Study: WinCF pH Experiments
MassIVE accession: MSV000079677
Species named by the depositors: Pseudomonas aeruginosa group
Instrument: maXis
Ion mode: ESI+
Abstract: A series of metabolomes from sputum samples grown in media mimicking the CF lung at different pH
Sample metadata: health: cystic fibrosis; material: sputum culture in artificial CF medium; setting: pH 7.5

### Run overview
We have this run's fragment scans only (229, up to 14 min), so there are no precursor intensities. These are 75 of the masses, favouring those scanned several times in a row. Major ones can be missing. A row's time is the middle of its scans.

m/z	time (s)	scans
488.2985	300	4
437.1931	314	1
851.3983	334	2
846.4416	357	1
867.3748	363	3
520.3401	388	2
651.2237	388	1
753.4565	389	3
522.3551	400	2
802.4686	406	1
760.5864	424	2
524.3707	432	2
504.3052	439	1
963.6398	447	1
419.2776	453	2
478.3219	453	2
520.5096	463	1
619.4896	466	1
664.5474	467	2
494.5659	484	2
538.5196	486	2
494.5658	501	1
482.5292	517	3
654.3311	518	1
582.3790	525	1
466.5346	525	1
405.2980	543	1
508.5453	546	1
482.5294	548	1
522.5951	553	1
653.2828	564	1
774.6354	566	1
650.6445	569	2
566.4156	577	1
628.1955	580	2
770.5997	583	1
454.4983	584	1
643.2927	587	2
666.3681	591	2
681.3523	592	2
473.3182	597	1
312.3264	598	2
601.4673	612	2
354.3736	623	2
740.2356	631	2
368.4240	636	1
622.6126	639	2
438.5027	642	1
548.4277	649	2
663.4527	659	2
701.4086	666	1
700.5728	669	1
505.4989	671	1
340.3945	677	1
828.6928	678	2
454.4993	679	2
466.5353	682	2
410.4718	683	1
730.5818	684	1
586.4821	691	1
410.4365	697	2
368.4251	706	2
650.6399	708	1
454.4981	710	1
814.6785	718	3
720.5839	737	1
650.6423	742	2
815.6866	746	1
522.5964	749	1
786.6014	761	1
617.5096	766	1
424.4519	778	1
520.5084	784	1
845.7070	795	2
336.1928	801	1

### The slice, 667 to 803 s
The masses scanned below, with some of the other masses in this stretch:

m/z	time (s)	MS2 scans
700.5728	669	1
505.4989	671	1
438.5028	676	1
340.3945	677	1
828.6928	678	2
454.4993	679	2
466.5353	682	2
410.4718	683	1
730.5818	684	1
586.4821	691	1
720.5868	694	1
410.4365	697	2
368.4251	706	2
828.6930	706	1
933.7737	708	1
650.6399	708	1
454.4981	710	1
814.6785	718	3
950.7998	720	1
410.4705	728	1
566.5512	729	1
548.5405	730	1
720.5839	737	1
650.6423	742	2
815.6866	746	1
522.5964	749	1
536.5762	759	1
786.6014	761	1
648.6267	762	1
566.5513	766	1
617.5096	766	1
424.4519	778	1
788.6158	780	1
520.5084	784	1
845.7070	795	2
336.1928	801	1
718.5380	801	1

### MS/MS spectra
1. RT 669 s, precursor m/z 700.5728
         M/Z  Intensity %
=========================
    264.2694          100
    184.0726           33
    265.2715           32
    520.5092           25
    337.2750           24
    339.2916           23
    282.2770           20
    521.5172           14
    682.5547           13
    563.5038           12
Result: hexosylceramide; HexCer 18:1;O2/16:0; C40H77NO8; [M+H]+.
Annotated peaks:
  563.5038 C36H67O4+
  520.5092 C34H66NO2+
  339.2916 C24H37N+•
  337.2750 C21H37O3+
  282.2770 C18H36NO+
  264.2694 C18H34N+

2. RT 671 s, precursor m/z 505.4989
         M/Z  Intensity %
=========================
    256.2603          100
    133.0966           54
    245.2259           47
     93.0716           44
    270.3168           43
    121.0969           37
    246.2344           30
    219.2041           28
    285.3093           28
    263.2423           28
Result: Small ions: 133.0966 C5H13N2O2+, 121.0969 C4H13N2O2+. Formula: undetermined. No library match.

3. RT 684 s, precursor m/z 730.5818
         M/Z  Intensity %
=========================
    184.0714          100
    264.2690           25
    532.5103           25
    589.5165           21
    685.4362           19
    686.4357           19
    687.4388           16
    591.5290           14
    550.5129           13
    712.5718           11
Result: Precursor loses H2O to 712.5718. Formula: undetermined. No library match.

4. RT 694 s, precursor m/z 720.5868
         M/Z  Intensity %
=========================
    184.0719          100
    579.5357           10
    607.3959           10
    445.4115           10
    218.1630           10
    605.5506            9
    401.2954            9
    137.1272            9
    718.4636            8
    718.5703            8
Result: [M+H]+ of PC O-32:0, C40H82NO7P (rule-based lipid annotation).
Annotated peaks:
  605.5506 C39H73O4+
  579.5357 C37H71O4+

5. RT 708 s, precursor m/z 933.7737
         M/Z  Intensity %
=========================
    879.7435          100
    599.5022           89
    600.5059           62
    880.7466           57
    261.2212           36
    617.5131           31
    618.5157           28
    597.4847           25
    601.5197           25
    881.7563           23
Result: Ion formula probably C57H105O9+.
Annotated peaks:
  880.7466 C57H100O6+•
  879.7435 C57H99O6+ (loss of 3 H2O)
  617.5131 C39H69O5+
  601.5197 C39H69O4+
  599.5022 C39H67O4+
  261.2212 C18H29O+

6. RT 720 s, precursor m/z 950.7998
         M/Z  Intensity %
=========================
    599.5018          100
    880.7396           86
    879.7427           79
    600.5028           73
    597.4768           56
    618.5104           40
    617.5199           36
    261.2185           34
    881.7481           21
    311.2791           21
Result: Ion formula probably C57H108NO9+. This scan alone may not settle the call.

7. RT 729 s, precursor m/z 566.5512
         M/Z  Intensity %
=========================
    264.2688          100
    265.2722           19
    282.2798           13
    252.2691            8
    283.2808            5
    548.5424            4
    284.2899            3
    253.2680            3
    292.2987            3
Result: Lipid: Cer 18:1;O2/18:0 (C36H71NO3, [M+H]+).
Annotated peaks:
  548.5424 C36H70NO2+ (loss of H2O)
  282.2798 C18H36NO+
  264.2688 C18H34N+
  252.2691 C17H34N+

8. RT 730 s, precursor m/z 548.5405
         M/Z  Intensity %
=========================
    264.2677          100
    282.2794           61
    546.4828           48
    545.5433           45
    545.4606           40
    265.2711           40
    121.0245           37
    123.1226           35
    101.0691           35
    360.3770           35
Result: ceramide; Cer 18:1;O2/18:0; C36H71NO3; [M+H-H2O]+.
Annotated peaks:
  282.2794 C18H36NO+
  264.2677 C18H34N+

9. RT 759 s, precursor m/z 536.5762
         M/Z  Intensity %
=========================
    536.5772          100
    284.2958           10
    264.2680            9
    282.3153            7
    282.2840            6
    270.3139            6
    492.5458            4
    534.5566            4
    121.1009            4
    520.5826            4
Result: Ion formula probably C36H74NO+.

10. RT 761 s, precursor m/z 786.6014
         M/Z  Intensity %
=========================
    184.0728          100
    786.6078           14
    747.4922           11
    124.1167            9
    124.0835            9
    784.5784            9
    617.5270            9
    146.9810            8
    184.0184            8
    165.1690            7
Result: Composition C44H85NO8P+; not identified further. (p = 0.99)

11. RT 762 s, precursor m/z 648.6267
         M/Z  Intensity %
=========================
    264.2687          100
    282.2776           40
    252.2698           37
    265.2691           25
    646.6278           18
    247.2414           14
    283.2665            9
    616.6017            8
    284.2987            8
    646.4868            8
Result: [M+H]+ of Cer 18:1;O2/24:1, C42H81NO3 (rule-based lipid annotation).
Annotated peaks:
  616.6017 C41H78NO2+ (loss of CH4O)
  282.2776 C18H36NO+
  264.2687 C18H34N+
  252.2698 C17H34N+
  247.2414 C18H31+

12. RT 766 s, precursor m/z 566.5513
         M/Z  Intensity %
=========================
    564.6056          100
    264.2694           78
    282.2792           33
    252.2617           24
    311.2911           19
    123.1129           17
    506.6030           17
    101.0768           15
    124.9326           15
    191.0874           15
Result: Level 3: Cer 18:1;O2/18:0 | C36H71NO3 | [M+H]+.
Annotated peaks:
  282.2792 C18H36NO+
  264.2694 C18H34N+

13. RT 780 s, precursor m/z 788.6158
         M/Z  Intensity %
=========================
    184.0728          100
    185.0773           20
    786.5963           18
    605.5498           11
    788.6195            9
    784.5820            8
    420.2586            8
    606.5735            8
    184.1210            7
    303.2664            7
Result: Lipid: PC 36:1 (C44H86NO8P, [M+H]+).
Annotated peaks:
  788.6195 C44H87NO8P+ precursor
  605.5498 C39H73O4+
  303.2664 C21H35O+

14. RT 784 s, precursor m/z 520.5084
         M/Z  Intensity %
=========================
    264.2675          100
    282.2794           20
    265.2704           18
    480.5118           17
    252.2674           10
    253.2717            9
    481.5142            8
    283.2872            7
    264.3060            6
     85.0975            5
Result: Level 3: Cer 18:1;O2/16:0 | C34H67NO3 | [M+H-H2O]+.
Annotated peaks:
  282.2794 C18H36NO+
  264.2675 C18H34N+
  252.2674 C17H34N+

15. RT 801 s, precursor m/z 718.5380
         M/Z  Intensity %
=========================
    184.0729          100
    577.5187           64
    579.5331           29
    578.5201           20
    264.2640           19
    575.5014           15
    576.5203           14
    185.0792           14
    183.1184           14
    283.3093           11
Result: Composition C39H77NO8P+; not identified further. (p = 0.99).
Annotated peaks:
  579.5331 C37H71O4+
  577.5187 C37H69O4+
  575.5014 C37H67O4+

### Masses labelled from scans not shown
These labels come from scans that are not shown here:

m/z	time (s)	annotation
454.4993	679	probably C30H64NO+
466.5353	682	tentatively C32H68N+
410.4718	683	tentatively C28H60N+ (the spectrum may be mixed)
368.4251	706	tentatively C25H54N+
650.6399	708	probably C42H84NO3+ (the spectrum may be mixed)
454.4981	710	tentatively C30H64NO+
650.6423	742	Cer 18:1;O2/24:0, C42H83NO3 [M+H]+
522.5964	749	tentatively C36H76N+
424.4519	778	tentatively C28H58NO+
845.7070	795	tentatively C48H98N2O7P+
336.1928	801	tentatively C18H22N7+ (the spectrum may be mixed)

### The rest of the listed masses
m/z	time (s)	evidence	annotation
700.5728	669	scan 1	HexCer 18:1;O2/16:0, C40H77NO8 [M+H]+
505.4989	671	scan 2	not assigned
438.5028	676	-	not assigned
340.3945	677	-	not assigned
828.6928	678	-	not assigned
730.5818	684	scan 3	not assigned
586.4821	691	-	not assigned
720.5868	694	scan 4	PC O-32:0, C40H82NO7P [M+H]+
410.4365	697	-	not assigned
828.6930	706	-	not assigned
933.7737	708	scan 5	tentatively C57H105O9+
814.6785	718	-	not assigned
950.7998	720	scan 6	tentatively C57H108NO9+
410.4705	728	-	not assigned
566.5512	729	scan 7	Cer 18:1;O2/18:0, C36H71NO3 [M+H]+
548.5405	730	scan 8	Cer 18:1;O2/18:0, C36H71NO3 [M+H-H2O]+
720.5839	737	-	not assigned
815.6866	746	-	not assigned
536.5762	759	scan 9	tentatively C36H74NO+
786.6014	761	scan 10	C44H85NO8P+
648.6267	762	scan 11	Cer 18:1;O2/24:1, C42H81NO3 [M+H]+
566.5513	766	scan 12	Cer 18:1;O2/18:0, C36H71NO3 [M+H]+
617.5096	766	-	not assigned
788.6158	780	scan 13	PC 36:1, C44H86NO8P [M+H]+
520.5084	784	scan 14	Cer 18:1;O2/16:0, C34H67NO3 [M+H-H2O]+
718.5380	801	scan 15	C39H77NO8P+